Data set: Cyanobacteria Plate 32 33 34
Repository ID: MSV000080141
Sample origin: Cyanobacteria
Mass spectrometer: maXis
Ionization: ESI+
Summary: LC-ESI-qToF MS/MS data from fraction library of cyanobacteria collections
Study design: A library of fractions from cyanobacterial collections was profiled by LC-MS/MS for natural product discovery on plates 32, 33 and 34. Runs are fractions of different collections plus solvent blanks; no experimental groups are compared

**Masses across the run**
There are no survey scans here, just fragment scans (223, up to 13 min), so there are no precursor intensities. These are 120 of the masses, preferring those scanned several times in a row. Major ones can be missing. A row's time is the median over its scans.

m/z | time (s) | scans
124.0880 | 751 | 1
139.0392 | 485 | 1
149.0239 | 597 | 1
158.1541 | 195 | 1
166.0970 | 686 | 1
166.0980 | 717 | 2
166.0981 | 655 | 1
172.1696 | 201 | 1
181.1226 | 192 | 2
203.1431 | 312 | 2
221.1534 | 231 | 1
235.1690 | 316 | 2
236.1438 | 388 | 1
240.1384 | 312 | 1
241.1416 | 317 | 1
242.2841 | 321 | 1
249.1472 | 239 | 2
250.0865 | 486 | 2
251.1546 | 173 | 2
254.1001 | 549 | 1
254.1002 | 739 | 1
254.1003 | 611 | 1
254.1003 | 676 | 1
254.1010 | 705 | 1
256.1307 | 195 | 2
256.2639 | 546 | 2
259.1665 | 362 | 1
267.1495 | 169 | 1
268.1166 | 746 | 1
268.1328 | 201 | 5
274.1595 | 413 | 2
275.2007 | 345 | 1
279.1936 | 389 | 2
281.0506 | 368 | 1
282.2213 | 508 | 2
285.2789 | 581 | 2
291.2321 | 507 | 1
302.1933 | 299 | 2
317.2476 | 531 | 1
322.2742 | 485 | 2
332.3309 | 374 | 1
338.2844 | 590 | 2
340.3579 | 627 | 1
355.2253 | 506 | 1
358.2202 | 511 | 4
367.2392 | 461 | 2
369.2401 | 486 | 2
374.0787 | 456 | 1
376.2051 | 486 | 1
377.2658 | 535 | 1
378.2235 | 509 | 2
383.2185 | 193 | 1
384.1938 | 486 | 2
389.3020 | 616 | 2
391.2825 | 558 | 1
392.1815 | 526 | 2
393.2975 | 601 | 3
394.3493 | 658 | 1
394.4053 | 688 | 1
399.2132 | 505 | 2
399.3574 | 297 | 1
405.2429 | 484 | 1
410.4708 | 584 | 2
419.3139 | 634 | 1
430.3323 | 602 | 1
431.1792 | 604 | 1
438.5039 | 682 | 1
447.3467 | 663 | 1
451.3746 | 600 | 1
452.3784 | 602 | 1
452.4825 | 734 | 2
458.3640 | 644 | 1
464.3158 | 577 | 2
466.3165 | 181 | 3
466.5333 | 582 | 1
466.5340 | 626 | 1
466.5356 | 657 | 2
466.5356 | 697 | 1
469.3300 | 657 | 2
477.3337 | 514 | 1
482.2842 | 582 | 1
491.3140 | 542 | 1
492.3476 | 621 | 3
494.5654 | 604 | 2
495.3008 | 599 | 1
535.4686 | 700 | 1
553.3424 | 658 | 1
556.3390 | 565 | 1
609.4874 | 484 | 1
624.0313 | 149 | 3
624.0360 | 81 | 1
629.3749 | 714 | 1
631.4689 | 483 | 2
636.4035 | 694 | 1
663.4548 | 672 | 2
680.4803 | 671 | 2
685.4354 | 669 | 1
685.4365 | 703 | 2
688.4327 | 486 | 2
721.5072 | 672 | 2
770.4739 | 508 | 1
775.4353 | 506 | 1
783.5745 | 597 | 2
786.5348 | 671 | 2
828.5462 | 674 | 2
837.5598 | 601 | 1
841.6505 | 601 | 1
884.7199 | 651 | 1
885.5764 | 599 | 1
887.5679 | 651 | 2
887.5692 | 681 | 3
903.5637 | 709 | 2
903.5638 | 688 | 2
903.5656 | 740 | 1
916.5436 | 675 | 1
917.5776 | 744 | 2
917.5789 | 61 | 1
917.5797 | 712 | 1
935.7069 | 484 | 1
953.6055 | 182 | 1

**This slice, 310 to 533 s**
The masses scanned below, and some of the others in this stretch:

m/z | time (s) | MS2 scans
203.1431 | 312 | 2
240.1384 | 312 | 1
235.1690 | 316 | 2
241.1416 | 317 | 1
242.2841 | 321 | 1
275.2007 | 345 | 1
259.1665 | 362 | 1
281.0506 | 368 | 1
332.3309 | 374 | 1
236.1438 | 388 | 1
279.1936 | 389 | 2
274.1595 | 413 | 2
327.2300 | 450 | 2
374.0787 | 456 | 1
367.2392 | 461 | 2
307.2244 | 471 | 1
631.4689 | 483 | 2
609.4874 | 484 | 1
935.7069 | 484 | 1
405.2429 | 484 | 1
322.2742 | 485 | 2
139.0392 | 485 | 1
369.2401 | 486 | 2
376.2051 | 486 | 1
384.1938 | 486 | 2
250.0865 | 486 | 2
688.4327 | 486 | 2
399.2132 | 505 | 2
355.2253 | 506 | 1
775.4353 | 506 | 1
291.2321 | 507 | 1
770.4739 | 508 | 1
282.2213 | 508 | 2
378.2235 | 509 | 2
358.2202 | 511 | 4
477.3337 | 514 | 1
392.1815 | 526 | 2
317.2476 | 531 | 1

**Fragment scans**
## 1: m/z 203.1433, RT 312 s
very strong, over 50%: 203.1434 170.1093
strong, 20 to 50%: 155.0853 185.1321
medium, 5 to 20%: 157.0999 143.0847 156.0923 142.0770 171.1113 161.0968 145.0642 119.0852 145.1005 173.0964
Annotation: Ion formula C14H19O+; adduct and structure open.
Assigned peaks: m/z 119.0852 C9H11+ (loss of C5H8O); m/z 142.0770 C11H10+•; m/z 143.0847 C11H11+ (loss of C3H8O); m/z 145.0642 C10H9O+ (loss of C4H10); m/z 145.1005 C11H13+ (loss of C3H6O); m/z 155.0853 C12H11+; m/z 156.0923 C12H12+•; m/z 161.0968 C11H13O+ (loss of C3H6); m/z 170.1093 C13H14+•; m/z 173.0964 C12H13O+ (loss of C2H6); m/z 185.1321 C14H17+ (loss of H2O); m/z 203.1434 precursor

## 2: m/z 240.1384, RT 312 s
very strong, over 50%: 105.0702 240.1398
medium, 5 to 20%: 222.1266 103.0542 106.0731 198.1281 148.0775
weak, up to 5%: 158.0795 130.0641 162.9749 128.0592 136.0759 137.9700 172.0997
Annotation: C16H18NO+; most likely C16H17NO as [M+H]+. No structure assigned.
Assigned peaks: m/z 103.0542 C8H7+ (loss of C8H11NO); m/z 105.0702 C8H9+ (loss of C8H9NO); m/z 130.0641 C9H8N+ (loss of C7H10O); m/z 198.1281 C14H16N+ (loss of C2H2O); m/z 222.1266 C16H16N+ (loss of H2O); m/z 240.1398 precursor

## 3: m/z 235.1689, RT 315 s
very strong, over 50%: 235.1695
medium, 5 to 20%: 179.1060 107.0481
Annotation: C15H23O2+; most likely C15H22O2 as [M+H]+. No structure assigned. Class: Benzene and substituted derivatives. A better scan would help confirm this.
Assigned peaks: m/z 107.0481 C7H7O+ (loss of C8H16O); m/z 179.1060 C11H15O2+ (loss of C4H8); m/z 235.1695 precursor

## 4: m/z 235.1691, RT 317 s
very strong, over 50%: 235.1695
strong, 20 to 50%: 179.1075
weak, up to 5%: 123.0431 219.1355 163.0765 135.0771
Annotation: C15H23O2+; most likely C15H22O2 as [M+H]+. No structure assigned. Class: Benzene and substituted derivatives.
Assigned peaks: m/z 123.0431 C7H7O2+ (loss of C8H16); m/z 179.1075 C11H15O2+ (loss of C4H8); m/z 235.1695 precursor

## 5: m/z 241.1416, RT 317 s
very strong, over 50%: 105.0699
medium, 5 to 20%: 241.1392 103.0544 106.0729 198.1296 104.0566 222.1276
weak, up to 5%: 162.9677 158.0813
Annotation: Ion formula C16H18NO+; adduct and structure open. What was isolated is the M+1 isotope of that ion.

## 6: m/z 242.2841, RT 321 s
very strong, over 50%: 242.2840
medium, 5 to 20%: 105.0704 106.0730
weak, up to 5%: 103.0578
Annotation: Ion formula C16H36N+; adduct and structure open.

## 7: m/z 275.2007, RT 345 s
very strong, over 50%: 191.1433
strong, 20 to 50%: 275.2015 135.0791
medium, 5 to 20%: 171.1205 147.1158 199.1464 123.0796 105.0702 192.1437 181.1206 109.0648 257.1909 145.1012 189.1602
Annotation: Ion formula C18H27O2+; adduct and structure open. A better scan would help confirm this.
Assigned peaks: m/z 105.0702 C8H9+ (loss of C10H18O2); m/z 109.0648 C7H9O+ (loss of C11H18O); m/z 123.0796 C8H11O+ (loss of C10H16O); m/z 145.1012 C11H13+ (loss of C7H14O2); m/z 147.1158 C11H15+ (loss of C7H12O2); m/z 191.1433 C13H19O+ (loss of C5H8O); m/z 257.1909 C18H25O+ (loss of H2O); m/z 275.2015 precursor

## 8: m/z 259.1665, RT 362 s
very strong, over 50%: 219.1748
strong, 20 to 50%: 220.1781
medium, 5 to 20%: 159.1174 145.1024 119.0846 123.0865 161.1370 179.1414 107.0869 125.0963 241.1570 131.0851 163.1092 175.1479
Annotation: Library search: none. Formula: undetermined.

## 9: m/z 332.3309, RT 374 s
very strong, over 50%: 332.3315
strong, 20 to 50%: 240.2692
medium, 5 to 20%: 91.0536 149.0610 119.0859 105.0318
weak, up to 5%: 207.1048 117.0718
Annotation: Ion formula C23H42N+; adduct and structure open. Class: Benzene and substituted derivatives.
Assigned peaks: m/z 91.0536 C7H7+; m/z 119.0859 C9H11+; m/z 240.2692 C16H34N+ (loss of C7H8); m/z 332.3315 precursor

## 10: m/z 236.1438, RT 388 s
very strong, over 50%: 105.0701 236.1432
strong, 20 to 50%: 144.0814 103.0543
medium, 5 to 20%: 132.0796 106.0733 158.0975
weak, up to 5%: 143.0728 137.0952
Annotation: C17H18N+; most likely C17H17N as [M+H]+. No structure assigned. Class: Indoles and derivatives.
Assigned peaks: m/z 103.0543 C8H7+ (loss of C9H11N); m/z 105.0701 C8H9+ (loss of C9H9N); m/z 132.0796 C9H10N+ (loss of C8H8); m/z 144.0814 C10H10N+ (loss of C7H8); m/z 236.1432 precursor

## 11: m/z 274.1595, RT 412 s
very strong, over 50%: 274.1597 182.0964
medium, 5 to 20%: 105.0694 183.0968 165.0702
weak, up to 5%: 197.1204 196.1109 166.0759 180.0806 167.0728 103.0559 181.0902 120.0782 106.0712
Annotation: C20H20N+; most likely C20H19N as [M+H]+. No structure assigned. Class: Benzene and substituted derivatives.
Assigned peaks: m/z 105.0694 C8H9+ (loss of C12H11N); m/z 165.0702 C13H9+ (loss of C7H11N); m/z 180.0806 C13H10N+ (loss of C7H10); m/z 182.0964 C13H12N+ (loss of C7H8); m/z 196.1109 C14H14N+ (loss of C6H6); m/z 274.1597 precursor

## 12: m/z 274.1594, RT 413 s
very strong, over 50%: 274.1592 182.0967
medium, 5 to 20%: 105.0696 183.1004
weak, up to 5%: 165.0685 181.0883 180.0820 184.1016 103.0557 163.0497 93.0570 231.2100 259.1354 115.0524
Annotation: C20H20N+; most likely C20H19N as [M+H]+. No structure assigned. Class: Benzene and substituted derivatives. A better scan would help confirm this.
Assigned peaks: m/z 105.0696 C8H9+ (loss of C12H11N); m/z 182.0967 C13H12N+ (loss of C7H8); m/z 274.1592 precursor

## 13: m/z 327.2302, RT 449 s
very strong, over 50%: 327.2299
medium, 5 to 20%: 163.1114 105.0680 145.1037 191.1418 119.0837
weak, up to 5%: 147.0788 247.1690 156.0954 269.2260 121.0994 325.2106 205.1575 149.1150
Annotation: Ion formula probably C20H32NaO2+. A better scan would help confirm this.
Assigned peaks: m/z 147.0788 C8H12NaO+ (loss of C12H20O); m/z 163.1114 C11H15O+ (loss of C9H17NaO); m/z 247.1690 C16H23O2+ (loss of C4H9Na); m/z 269.2260 C20H29+; m/z 327.2299 precursor

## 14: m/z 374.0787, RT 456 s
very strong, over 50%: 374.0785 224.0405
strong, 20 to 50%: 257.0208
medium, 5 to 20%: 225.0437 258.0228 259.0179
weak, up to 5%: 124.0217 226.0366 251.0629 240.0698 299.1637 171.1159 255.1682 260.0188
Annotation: C21H16N3S2+; most likely C21H15N3S2 as [M+H]+. No structure assigned.
Assigned peaks: m/z 124.0217 C6H6NS+; m/z 224.0405 C13H8N2S+•; m/z 251.0629 C15H11N2S+ (loss of C6H5NS); m/z 257.0208 C13H9N2S2+ (loss of C8H7N); m/z 374.0785 precursor

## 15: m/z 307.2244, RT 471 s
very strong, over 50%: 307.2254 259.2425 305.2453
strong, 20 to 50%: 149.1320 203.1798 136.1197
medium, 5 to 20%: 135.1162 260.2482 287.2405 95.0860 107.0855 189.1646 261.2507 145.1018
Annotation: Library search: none. Formula: undetermined. By mass alone: 149.1320 C11H17+, 135.1162 C10H15+, 107.0855 C8H11+, 95.0860 C7H11+.

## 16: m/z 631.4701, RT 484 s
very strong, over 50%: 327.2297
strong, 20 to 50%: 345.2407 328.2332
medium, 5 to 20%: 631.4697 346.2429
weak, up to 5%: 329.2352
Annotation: Ion formula probably C40H64NaO4+.

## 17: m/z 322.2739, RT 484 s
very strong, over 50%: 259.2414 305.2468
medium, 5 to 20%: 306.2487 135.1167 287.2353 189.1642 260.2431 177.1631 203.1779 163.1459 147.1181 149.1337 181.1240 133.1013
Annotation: C20H36NO2+; most likely C20H32O2 as [M+NH4]+. No structure assigned.
Assigned peaks: m/z 133.1013 C10H13+ (loss of C10H23NO2); m/z 135.1167 C10H15+ (loss of C10H21NO2); m/z 177.1631 C13H21+ (loss of C7H15NO2); m/z 189.1642 C14H21+ (loss of C6H15NO2); m/z 259.2414 C19H31+ (loss of CH5NO2); m/z 287.2353 C20H31O+ (loss of H2O + NH3); m/z 305.2468 C20H33O2+ (loss of NH3)

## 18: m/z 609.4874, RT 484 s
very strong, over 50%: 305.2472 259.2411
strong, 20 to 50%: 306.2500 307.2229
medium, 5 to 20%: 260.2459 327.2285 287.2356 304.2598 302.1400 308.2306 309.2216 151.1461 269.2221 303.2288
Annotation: Comes out with scan 17, and together they fit one molecule, C20H32O2, as [M+NH4]+ there and [2M+H]+ here. So this ion is probably C40H65O4+.
Assigned peaks: m/z 259.2411 C19H31+; m/z 287.2356 C20H31O+; m/z 305.2472 C20H33O2+; m/z 309.2216 C22H29O+

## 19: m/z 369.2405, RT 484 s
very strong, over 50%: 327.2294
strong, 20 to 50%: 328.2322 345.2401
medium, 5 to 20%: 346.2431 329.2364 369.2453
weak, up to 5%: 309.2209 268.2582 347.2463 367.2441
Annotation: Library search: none. Ranked ion formulas (unconfirmed): C24H33O3+, score 0.11. Mass differences fit C2H2O to 327.2294.

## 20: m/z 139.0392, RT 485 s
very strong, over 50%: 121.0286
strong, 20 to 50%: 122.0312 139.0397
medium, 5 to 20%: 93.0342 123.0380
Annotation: C7H7O3+; most likely C7H6O3 as [M+H]+. No structure assigned.
Assigned peaks: m/z 93.0342 C6H5O+ (loss of CH2O2); m/z 121.0286 C7H5O2+ (loss of H2O); m/z 139.0397 precursor
Ranked candidates for C7H6O3 [M+H]+: Salicylic acid, O=C(O)c1ccccc1O, p=0.11; 2-pyran-4-ylideneacetic acid, O=C(O)C=C1C=COC=C1, p=0.04; 4-Hydroxybenzoic acid, O=C(O)c1ccc(O)cc1, p=0.04; 3-(furan-2-yl)prop-2-enoic acid, O=C(O)C=Cc1ccco1, p=0.04; something else, p=0.77

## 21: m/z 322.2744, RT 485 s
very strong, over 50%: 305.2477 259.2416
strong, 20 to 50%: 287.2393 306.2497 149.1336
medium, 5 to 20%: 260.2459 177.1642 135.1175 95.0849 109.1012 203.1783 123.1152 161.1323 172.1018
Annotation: C20H36NO2+; most likely C20H32O2 as [M+NH4]+. No structure assigned.
Assigned peaks: m/z 95.0849 C7H11+; m/z 109.1012 C8H13+; m/z 135.1175 C10H15+ (loss of C10H21NO2); m/z 161.1323 C12H17+ (loss of C8H19NO2); m/z 177.1642 C13H21+ (loss of C7H15NO2); m/z 203.1783 C15H23+ (loss of C5H13NO2); m/z 259.2416 C19H31+ (loss of CH5NO2); m/z 305.2477 C20H33O2+ (loss of NH3)

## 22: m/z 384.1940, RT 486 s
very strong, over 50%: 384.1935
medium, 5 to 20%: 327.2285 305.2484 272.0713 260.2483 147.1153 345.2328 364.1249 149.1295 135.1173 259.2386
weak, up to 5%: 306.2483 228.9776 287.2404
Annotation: Ion formula probably C24H27NNaO2+. A better scan would help confirm this.

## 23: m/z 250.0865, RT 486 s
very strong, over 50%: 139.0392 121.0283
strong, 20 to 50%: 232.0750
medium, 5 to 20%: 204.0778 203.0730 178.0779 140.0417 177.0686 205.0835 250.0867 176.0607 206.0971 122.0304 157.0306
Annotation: Ion formula C16H12NO2+; adduct and structure open. A better scan would help confirm this.
Assigned peaks: m/z 121.0283 C7H5O2+ (loss of C9H7N); m/z 177.0686 C14H9+ (loss of C2H3NO2); m/z 178.0779 C14H10+•; m/z 203.0730 C15H9N+•; m/z 206.0971 C15H12N+ (loss of CO2); m/z 232.0750 C16H10NO+ (loss of H2O); m/z 250.0867 precursor

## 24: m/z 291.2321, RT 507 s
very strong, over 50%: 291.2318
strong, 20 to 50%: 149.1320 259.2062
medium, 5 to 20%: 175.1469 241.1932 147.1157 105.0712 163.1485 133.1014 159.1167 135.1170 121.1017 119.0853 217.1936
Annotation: Ion formula C19H31O2+; adduct and structure open.
Assigned peaks: m/z 119.0853 C9H11+ (loss of C10H20O2); m/z 121.1017 C9H13+ (loss of C10H18O2); m/z 133.1014 C10H13+ (loss of C9H18O2); m/z 135.1170 C10H15+ (loss of C9H16O2); m/z 147.1157 C11H15+ (loss of C8H16O2); m/z 149.1320 C11H17+ (loss of C8H14O2); m/z 159.1167 C12H15+ (loss of C7H16O2); m/z 163.1485 C12H19+ (loss of C7H12O2); m/z 175.1469 C13H19+ (loss of C6H12O2); m/z 217.1936 C16H25+ (loss of C3H6O2); m/z 259.2062 C18H27O+ (loss of CH4O); m/z 291.2318 precursor

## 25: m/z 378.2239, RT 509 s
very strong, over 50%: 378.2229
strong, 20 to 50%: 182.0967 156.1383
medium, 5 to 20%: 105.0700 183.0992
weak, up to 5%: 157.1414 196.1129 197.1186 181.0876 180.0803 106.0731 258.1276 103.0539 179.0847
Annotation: [M+H]+ of C28H27N; best candidate, uncertain: 4-(1-phenylethyl)-N-[4-(1-phenylethyl)phenyl]aniline, CC(c1ccccc1)c1ccc(Nc2ccc(C(C)c3ccccc3)cc2)cc1.

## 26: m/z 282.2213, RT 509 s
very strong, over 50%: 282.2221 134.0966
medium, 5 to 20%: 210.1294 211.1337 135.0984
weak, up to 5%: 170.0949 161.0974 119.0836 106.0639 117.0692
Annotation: C20H28N+; most likely C20H27N as [M+H]+. No structure assigned. Class: Benzene and substituted derivatives. A better scan would help confirm this.
Assigned peaks: m/z 134.0966 C9H12N+ (loss of C11H16); m/z 282.2221 precursor
Ranked candidates for C20H27N [M+H]+: N-phenyl-4-(2,4,4-trimethylpentan-2-yl)aniline, CC(C)(C)CC(C)(C)c1ccc(Nc2ccccc2)cc1, p=0.29; DBDPA, CC(C)(C)c1ccc(Nc2ccc(C(C)(C)C)cc2)cc1, p=0.03; something else, p=0.68

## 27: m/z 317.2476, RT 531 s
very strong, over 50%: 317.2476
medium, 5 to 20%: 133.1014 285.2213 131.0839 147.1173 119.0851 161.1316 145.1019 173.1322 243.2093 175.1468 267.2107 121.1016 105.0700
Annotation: Ion formula C21H33O2+; adduct and structure open.
Assigned peaks: m/z 105.0700 C8H9+; m/z 119.0851 C9H11+ (loss of C12H22O2); m/z 121.1016 C9H13+ (loss of C12H20O2); m/z 133.1014 C10H13+ (loss of C11H20O2); m/z 145.1019 C11H13+ (loss of C10H20O2); m/z 147.1173 C11H15+ (loss of C10H18O2); m/z 161.1316 C12H17+ (loss of C9H16O2); m/z 173.1322 C13H17+ (loss of C8H16O2); m/z 175.1468 C13H19+ (loss of C8H14O2); m/z 243.2093 C18H27+ (loss of C3H6O2); m/z 267.2107 C20H27+; m/z 285.2213 C20H29O+ (loss of CH4O); m/z 317.2476 precursor

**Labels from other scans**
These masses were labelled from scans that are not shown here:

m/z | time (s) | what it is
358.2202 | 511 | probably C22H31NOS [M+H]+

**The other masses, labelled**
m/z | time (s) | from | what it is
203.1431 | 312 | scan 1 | C14H19O+
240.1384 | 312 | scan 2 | probably C16H17NO [M+H]+
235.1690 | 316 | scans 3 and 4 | probably C15H22O2 [M+H]+
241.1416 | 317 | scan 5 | perhaps an isotope peak of C16H18NO+
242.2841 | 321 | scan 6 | probably C16H36N+
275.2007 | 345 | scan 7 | probably C18H27O2+
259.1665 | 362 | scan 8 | unlabelled
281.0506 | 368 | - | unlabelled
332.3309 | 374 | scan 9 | C23H42N+
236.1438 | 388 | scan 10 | probably C17H17N [M+H]+
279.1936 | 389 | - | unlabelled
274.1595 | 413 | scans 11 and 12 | probably C20H19N [M+H]+
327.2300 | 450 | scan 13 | tentatively C20H32NaO2+
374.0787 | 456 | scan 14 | probably C21H15N3S2 [M+H]+
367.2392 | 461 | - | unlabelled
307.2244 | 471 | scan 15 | unlabelled
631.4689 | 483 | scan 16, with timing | probably [2M+Na]+ of the molecule that gives 322.2742 (C20H32O2)
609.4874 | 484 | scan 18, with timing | probably [2M+H]+ of the molecule that gives 322.2742 (C20H32O2)
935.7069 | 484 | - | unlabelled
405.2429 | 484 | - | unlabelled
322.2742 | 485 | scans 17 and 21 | probably C20H32O2 [M+NH4]+
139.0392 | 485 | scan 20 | probably C7H6O3 [M+H]+
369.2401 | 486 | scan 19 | unlabelled
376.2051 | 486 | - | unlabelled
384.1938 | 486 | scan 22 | tentatively C24H27NNaO2+
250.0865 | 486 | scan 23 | probably C16H12NO2+
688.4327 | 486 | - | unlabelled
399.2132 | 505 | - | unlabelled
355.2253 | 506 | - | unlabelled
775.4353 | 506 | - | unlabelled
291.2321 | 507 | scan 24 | C19H31O2+
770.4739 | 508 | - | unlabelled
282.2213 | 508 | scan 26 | probably C20H27N [M+H]+
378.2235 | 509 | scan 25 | tentatively 4-(1-phenylethyl)-N-[4-(1-phenylethyl)phenyl]aniline, C28H27N [M+H]+, usually a lab contaminant
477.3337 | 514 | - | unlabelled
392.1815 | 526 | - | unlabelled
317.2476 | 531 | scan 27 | C21H33O2+

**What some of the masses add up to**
- At 485 s, 3 masses probably come from one molecule, C20H32O2: 322.2742 [M+NH4]+, 609.4874 [2M+H]+ and 631.4689 [2M+Na]+.